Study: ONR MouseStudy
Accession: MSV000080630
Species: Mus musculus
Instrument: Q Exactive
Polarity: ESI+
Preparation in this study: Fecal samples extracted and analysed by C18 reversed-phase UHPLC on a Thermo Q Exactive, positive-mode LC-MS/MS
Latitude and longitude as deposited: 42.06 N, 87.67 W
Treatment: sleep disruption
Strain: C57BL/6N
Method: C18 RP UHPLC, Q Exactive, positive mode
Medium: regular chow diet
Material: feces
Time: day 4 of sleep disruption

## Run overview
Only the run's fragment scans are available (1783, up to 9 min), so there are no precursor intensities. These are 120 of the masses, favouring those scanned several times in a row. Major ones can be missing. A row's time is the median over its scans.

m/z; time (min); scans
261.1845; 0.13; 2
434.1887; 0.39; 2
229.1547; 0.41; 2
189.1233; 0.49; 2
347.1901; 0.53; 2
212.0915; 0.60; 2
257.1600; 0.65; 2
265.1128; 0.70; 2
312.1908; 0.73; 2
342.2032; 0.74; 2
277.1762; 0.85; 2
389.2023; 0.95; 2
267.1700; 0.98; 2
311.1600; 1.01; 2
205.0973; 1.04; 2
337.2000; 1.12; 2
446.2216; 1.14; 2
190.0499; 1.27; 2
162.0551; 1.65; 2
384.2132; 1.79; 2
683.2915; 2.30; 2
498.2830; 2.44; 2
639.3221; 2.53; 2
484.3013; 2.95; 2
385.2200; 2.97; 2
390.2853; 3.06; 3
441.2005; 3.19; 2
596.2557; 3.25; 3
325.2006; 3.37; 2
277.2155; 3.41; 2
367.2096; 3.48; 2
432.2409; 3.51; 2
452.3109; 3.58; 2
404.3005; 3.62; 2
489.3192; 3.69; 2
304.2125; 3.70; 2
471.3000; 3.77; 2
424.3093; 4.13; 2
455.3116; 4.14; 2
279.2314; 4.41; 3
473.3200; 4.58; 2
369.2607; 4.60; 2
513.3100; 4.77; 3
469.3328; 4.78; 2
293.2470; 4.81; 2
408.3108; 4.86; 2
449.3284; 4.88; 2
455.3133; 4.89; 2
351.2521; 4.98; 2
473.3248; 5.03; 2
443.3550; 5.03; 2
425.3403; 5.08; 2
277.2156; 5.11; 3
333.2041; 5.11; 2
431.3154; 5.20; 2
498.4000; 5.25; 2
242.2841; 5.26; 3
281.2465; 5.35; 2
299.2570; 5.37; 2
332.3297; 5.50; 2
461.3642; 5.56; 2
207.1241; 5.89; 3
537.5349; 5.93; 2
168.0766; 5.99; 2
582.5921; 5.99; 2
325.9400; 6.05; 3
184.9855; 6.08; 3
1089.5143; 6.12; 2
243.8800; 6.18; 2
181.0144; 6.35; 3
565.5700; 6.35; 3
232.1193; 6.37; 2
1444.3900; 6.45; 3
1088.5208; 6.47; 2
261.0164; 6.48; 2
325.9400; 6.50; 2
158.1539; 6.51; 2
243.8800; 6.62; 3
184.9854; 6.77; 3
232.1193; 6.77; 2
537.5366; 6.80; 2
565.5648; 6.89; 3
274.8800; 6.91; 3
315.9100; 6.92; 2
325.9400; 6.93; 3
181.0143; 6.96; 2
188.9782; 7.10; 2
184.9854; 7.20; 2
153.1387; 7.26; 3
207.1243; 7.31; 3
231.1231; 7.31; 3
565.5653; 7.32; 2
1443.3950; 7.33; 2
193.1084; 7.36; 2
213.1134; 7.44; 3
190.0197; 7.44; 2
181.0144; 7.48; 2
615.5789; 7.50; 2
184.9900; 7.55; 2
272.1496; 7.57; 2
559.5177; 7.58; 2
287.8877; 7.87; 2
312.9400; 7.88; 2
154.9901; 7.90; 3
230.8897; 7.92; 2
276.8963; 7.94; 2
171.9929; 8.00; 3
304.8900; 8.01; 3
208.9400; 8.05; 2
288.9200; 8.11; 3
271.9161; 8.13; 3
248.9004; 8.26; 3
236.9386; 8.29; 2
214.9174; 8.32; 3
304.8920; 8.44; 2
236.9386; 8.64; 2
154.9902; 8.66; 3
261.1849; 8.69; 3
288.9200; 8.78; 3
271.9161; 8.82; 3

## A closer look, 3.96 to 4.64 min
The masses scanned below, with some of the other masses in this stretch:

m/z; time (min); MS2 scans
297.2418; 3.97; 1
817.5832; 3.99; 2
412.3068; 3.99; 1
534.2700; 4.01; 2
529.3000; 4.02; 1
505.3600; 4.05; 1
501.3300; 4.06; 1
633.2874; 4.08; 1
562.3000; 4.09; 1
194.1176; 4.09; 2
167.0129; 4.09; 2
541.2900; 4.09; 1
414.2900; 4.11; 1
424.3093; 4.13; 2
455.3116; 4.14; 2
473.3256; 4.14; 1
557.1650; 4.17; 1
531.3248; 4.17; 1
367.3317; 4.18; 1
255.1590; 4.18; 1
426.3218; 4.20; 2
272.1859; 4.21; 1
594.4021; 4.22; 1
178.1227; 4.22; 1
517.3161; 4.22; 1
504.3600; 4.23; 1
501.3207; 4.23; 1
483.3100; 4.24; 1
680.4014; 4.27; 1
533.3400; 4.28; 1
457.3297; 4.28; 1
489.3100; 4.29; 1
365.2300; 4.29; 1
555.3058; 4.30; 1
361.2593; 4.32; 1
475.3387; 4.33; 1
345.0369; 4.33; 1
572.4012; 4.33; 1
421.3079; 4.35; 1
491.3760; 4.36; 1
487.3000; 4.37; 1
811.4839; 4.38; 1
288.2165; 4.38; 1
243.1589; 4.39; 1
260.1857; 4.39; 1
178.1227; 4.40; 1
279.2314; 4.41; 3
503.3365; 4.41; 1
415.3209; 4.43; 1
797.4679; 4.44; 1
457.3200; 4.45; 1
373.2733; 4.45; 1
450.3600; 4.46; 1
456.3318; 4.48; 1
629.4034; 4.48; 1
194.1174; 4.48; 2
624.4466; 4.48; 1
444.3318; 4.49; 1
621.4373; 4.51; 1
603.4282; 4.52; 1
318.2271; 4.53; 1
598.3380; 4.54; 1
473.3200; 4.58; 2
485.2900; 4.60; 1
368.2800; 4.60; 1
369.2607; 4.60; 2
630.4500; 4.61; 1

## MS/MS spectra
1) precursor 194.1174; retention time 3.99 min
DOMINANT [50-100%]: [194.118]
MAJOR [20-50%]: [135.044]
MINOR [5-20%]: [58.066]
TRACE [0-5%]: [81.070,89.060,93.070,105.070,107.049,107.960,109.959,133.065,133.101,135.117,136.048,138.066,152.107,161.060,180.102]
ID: Fragment formulas: 135.044 C8H7O2+, 58.066 C3H8N+. The ion is C11H16NO2+.

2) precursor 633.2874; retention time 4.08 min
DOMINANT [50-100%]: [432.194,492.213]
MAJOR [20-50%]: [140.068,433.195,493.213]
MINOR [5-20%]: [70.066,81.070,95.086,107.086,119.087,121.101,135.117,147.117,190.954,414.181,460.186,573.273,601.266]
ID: Low-mass fragments fit 147.117 C11H15+, 135.117 C10H15+, 107.086 C8H11+, 95.086 C7H11+, 70.066 C4H8N+. No confident formula. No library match.

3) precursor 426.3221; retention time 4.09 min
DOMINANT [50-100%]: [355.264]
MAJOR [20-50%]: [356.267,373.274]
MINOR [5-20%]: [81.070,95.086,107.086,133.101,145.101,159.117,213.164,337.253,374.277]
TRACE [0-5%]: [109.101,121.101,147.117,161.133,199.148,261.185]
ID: Fragments: 373.274 C24H37O3+, 355.264 C24H35O2+, 337.253 C24H33O+, 213.164 C16H21+, 159.117 C12H15+, 81.070 C6H9+. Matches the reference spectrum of cholic acid. Formula C24H40O5, ion [M+NH4]+, structure CC(CCC(=O)O)C1CCC2C3C(O)CC4CC(O)CCC4(C)C3CC(O)C12C. Class: Lipids and lipid-like molecules / Steroids and steroid derivatives.

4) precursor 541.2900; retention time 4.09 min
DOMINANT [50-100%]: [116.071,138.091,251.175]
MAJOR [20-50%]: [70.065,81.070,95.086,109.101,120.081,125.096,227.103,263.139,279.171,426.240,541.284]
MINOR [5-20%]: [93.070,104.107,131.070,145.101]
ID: Low-mass fragments fit 120.081 C8H10N+, 116.071 C5H10NO2+, 95.086 C7H11+, 81.070 C6H9+, 70.065 C4H8N+. Often a marker: 120.081 (phenylalanine immonium), 70.065 (proline immonium); isomers are possible. Formula candidates: C30H41N2O7+ 0.09. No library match.

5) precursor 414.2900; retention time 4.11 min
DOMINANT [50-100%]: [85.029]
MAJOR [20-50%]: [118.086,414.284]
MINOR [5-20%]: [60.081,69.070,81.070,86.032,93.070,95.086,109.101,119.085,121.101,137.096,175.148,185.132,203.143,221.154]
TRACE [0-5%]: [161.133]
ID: Low-mass fragments fit 118.086 C5H12NO2+, 109.101 C8H13+, 95.086 C7H11+, 85.029 C4H5O2+, 60.081 C3H10N+. Often a marker: 85.029 (the acylcarnitine marker); isomers are possible. No confident formula. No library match.

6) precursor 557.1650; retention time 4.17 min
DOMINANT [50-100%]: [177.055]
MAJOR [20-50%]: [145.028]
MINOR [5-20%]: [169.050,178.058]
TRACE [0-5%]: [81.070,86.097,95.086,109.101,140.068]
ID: Fragment formulas: 177.055 C10H9O3+, 169.050 C8H9O4+, 145.028 C9H5O2+, 95.086 C7H11+, 81.070 C6H9+. The ion is C28H29O12+. Class: Cinnamic acids and derivatives.

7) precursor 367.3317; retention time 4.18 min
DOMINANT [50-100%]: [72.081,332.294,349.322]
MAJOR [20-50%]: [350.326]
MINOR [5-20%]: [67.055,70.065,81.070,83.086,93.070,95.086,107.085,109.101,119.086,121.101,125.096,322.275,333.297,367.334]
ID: Assigned product ions: 349.322 C22H41N2O+, 332.294 C22H38NO+, 72.081 C4H10N+. The ion is C22H43N2O2+.

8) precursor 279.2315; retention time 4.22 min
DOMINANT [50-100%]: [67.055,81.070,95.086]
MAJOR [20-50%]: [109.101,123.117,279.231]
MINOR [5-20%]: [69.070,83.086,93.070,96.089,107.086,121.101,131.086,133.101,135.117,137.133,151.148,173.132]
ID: Fragment formulas: 95.086 C7H11+, 81.070 C6H9+, 67.055 C5H7+. The ion is C18H31O2+. Class: Fatty Acyls.

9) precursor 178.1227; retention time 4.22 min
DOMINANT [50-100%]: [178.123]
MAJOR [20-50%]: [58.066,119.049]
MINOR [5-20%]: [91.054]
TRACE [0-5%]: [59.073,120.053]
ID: Fragment formulas: 119.049 C8H7O+, 91.054 C7H7+, 58.066 C3H8N+. The ion is C11H16NO+. Class: Benzene and substituted derivatives.
Structure candidates for C11H16NO [M]+, most likely first:
- (3-formylphenyl)methyl-trimethylazanium, C[N+](C)(C)Cc1cccc(C=O)c1 (0.34)
- (2-formylphenyl)methyl-trimethylazanium, C[N+](C)(C)Cc1ccccc1C=O (0.27)
- trimethyl(phenacyl)azanium, C[N+](C)(C)CC(=O)c1ccccc1 (0.16)
- (4-formylphenyl)methyl-trimethylazanium, C[N+](C)(C)Cc1ccc(C=O)cc1 (0.04)
- not listed (0.19)

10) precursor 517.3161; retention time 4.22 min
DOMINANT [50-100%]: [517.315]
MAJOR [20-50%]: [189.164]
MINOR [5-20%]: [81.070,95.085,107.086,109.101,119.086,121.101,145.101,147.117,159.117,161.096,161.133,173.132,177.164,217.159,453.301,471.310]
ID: Fragments: 217.159 C15H21O+, 189.164 C14H21+, 159.117 C12H15+, 95.085 C7H11+. Best ion formula, uncertain: C30H45O7+.
Structure candidates for C30H44O7 [M+H]+, most likely first:
- CC1(C(=O)O)CCC2(C)CCC3(C)C(=CC(=O)C4C(C)(CC(=O)O)C(C(C)(C)C(=O)O)CCC43C)C2C1 (0.10)
- not listed (0.90)

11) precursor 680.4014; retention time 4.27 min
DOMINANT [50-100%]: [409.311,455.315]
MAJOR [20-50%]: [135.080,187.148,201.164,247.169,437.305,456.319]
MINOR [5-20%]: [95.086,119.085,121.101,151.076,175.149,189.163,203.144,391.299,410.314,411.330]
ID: Fragments: 455.315 C29H43O4+, 437.305 C29H41O3+, 409.311 C28H41O2+, 201.164 C15H21+, 187.148 C14H19+, 135.080 C9H11O+. Ion C36H58NO11+, likely [M+NH4]+ of C36H54O11; structure open.

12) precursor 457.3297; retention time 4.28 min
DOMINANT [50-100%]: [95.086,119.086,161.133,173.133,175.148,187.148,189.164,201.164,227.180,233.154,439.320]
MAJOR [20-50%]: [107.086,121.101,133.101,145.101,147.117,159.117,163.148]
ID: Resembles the [M+H]+ spectrum of Platanic acid (CC(=O)C1CCC2(C(=O)O)CCC3(C)C(CCC4C5(C)CCC(O)C(C)(C)C5CCC43C)C12, m/z 459.3469); the precursor differs by -H2. That gives C29H44O4 ([M+H]+). Reads as two fewer hydrogens (one more ring or double bond). The link is tentative.

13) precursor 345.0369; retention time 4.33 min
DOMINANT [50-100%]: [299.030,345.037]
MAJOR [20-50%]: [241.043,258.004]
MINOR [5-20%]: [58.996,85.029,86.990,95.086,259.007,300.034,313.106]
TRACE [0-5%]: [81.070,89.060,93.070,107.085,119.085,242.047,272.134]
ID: Assigned product ions: 299.030 C15H11N2OS2+, 258.004 C13H8NOS2+, 241.043 C13H9N2OS+, 85.029 C4H5O2+. Ion C16H13N2O3S2+, likely [M+H]+ of C16H12N2O3S2; structure open.
Structure candidates for C16H12N2O3S2 [M+H]+, most likely first:
- O=C(O)C1CSC(C2=NC3=CC(C=c4cc(O)ccc4=C3)S2)=N1 (0.08)
- COc1ccc2c(ccc3nc(C4=NC(C(=O)O)CS4)sc32)c1 (in silico) (0.05)
- not listed (0.87)

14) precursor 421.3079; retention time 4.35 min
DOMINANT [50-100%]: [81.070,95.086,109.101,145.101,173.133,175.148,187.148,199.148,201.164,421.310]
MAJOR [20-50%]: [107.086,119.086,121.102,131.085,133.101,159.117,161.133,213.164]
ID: Comes out with scan 12, and the two masses fit one molecule, C29H44O4, as [M+H]+ there and [M+H-2H2O]+ here. So this ion is probably C29H41O2+.

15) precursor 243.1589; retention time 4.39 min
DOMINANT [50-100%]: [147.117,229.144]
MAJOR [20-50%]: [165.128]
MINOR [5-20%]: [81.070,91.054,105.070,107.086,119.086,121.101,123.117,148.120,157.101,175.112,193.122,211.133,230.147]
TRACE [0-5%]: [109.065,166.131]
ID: Peaks explained: 229.144 C12H21O4+, 175.112 C12H15O+, 165.128 C11H17O+, 147.117 C11H15+. A weak lead: FA 12:2;O2 methyl ester, C13H22O4, [M+H]+.

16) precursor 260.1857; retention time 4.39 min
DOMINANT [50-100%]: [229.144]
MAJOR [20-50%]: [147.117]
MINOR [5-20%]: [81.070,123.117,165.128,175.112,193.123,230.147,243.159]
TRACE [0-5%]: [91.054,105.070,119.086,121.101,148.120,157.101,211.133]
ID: Elutes with scan 15, and the two masses fit one molecule, C13H22O4, as [M+H]+ there and [M+NH4]+ here. So this ion is probably C13H26NO4+.

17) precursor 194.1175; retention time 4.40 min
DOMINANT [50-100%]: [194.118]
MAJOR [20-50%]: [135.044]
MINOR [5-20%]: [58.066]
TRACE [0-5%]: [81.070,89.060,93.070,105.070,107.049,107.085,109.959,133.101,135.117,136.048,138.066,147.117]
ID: Assigned ions: 135.044 C8H7O2+, 58.066 C3H8N+. The ion is C11H16NO2+.

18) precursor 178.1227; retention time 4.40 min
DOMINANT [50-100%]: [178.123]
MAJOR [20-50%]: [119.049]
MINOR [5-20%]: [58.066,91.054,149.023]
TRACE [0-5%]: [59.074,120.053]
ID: Assigned ions: 119.049 C8H7O+, 91.054 C7H7+, 58.066 C3H8N+. The ion is C11H16NO+. Class: Benzene and substituted derivatives.
Structure candidates for C11H16NO [M]+, most likely first:
- (3-formylphenyl)methyl-trimethylazanium, C[N+](C)(C)Cc1cccc(C=O)c1 (0.34)
- (2-formylphenyl)methyl-trimethylazanium, C[N+](C)(C)Cc1ccccc1C=O (0.27)
- trimethyl(phenacyl)azanium, C[N+](C)(C)CC(=O)c1ccccc1 (0.16)
- (4-formylphenyl)methyl-trimethylazanium, C[N+](C)(C)Cc1ccc(C=O)cc1 (0.04)
- not listed (0.19)

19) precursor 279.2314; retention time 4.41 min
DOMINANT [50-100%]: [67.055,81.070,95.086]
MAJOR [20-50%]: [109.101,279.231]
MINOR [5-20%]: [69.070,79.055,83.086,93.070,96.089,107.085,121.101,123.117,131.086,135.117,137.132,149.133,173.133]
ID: Peaks explained: 137.132 C10H17+, 123.117 C9H15+, 109.101 C8H13+, 95.086 C7H11+, 81.070 C6H9+, 67.055 C5H7+. The ion is C18H31O2+. Class: Fatty Acyls.

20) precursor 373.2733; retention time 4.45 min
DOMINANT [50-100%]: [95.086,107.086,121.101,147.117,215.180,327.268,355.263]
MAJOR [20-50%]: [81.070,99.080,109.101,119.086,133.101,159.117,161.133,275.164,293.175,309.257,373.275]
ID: Assigned product ions: 355.263 C24H35O2+, 327.268 C23H35O+, 215.180 C16H23+. Best ion formula, uncertain: C24H37O3+.

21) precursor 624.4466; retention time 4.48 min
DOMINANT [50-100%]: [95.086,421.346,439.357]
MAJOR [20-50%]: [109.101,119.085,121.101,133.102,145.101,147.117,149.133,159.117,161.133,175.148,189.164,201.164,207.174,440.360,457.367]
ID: Fragment formulas: 207.174 C14H23O+, 189.164 C14H21+, 175.148 C13H19+, 161.133 C12H17+, 159.117 C12H15+, 95.086 C7H11+. The ion is C35H62NO8+. Class: Prenol lipids.

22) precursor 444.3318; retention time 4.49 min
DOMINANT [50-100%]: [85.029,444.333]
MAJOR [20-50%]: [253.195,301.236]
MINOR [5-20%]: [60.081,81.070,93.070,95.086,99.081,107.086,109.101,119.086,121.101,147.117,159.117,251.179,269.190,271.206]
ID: Peaks explained: 301.236 C17H33O4+, 95.086 C7H11+, 85.029 C4H5O2+, 60.081 C3H10N+. Level 3: CAR 17:1;O2 | C24H45NO6 | [M+H]+. The places of the oxygens and of any double bond are not determined.

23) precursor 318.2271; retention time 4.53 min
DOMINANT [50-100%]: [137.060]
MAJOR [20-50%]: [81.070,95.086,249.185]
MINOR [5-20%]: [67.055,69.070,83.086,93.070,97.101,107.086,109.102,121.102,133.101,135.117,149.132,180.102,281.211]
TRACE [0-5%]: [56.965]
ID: Formula candidates: C16H32NO5+ 0.52. Under C16H32NO5+: fragments: 137.060 C8H9O2+, 95.086 C7H11+, 81.070 C6H9+. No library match.

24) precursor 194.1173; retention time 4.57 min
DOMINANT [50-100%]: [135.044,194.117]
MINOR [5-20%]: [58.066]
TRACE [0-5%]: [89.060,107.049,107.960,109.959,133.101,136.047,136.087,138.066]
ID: Assigned ions: 135.044 C8H7O2+, 58.066 C3H8N+. The ion is C11H16NO2+.
Structure candidates for C11H16NO2 [M]+, most likely first:
- (4-carboxyphenyl)methyl-trimethylazanium, C[N+](C)(C)Cc1ccc(C(=O)O)cc1 (0.15)
- not listed (0.85)

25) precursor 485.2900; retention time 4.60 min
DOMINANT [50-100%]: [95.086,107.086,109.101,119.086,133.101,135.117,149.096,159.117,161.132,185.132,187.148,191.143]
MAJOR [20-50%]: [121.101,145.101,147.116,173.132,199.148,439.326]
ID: Best ion formula, uncertain: C29H41O6+. A better scan would help confirm this.

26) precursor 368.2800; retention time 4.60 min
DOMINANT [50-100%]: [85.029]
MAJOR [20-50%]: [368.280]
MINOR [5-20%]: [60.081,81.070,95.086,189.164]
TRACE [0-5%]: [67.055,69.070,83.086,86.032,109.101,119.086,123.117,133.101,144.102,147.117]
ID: Fragments: 85.029 C4H5O2+, 60.081 C3H10N+. The ion is C21H38NO4+. Class: Fatty Acyls.

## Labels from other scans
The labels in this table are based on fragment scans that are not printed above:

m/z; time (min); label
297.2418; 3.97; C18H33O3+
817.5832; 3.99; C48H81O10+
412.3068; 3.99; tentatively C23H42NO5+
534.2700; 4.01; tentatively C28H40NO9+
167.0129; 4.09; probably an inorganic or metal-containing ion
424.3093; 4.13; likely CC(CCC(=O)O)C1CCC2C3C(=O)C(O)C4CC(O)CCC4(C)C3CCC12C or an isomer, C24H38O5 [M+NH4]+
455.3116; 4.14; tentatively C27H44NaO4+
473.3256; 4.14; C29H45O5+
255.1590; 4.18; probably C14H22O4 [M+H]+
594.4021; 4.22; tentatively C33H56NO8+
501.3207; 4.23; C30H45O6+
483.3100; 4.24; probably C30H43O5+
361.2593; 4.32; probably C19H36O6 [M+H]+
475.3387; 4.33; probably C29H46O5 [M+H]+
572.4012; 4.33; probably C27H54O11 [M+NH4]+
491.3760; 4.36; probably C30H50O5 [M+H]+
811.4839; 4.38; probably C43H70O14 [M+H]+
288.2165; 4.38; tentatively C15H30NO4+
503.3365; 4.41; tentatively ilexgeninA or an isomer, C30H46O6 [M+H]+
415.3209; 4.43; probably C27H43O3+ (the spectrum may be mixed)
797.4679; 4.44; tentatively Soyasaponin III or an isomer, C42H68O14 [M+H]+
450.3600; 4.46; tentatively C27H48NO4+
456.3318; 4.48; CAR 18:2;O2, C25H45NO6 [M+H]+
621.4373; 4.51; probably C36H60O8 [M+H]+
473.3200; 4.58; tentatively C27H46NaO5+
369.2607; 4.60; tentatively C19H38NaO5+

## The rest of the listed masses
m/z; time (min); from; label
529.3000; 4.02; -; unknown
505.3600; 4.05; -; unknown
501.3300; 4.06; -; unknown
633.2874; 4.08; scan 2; unknown
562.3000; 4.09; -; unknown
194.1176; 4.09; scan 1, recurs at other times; C11H16NO2+ (perhaps background, or a peak's tail)
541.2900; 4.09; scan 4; unknown
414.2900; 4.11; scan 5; unknown
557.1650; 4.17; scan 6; C28H29O12+
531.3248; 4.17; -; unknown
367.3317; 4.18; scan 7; C22H43N2O2+
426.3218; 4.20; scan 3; putatively cholic acid, C24H40O5 [M+NH4]+
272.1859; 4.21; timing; probably [M+NH4]+ of the molecule that gives 255.1590 (C14H22O4)
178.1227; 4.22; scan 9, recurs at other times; C11H16NO+ (perhaps background, or a peak's tail)
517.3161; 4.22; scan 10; tentatively C30H45O7+
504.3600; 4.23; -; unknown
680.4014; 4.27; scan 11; probably C36H54O11 [M+NH4]+
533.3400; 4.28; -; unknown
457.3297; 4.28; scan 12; probably C29H44O4 [M+H]+
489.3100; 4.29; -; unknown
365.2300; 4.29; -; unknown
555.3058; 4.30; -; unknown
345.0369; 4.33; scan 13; probably C16H12N2O3S2 [M+H]+
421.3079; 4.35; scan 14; C29H41O2+
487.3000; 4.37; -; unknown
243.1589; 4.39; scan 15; tentatively FA 12:2;O2 methyl ester, C13H22O4 [M+H]+
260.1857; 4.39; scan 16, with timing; probably [M+NH4]+ of the molecule that gives 243.1589 (tentatively FA 12:2;O2 methyl ester)
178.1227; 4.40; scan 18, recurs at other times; C11H16NO+ (perhaps background, or a peak's tail)
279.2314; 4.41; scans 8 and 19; C18H31O2+
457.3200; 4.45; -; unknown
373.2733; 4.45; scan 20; tentatively C24H37O3+
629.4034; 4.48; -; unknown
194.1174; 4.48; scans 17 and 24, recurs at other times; C11H16NO2+ (perhaps background, or a peak's tail)
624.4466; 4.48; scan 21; C35H62NO8+
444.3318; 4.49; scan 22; CAR 17:1;O2, C24H45NO6 [M+H]+
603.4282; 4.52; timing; probably [M+H-H2O]+ of the molecule that gives 621.4373 (C36H60O8)
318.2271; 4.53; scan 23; unknown
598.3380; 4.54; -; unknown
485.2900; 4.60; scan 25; tentatively C29H41O6+
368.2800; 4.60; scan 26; C21H38NO4+
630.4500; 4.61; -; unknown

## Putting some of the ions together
- At 4.18 min, 2 masses probably come from one molecule, C14H22O4: 255.1590 [M+H]+ and 272.1859 [M+NH4]+.
- At 4.39 min, 2 masses probably come from one molecule, tentatively FA 12:2;O2 methyl ester (C13H22O4): 243.1589 [M+H]+ and 260.1857 [M+NH4]+.
- At 4.51 min, 2 masses probably come from one molecule, C36H60O8: 621.4373 [M+H]+ and 603.4282 [M+H-H2O]+.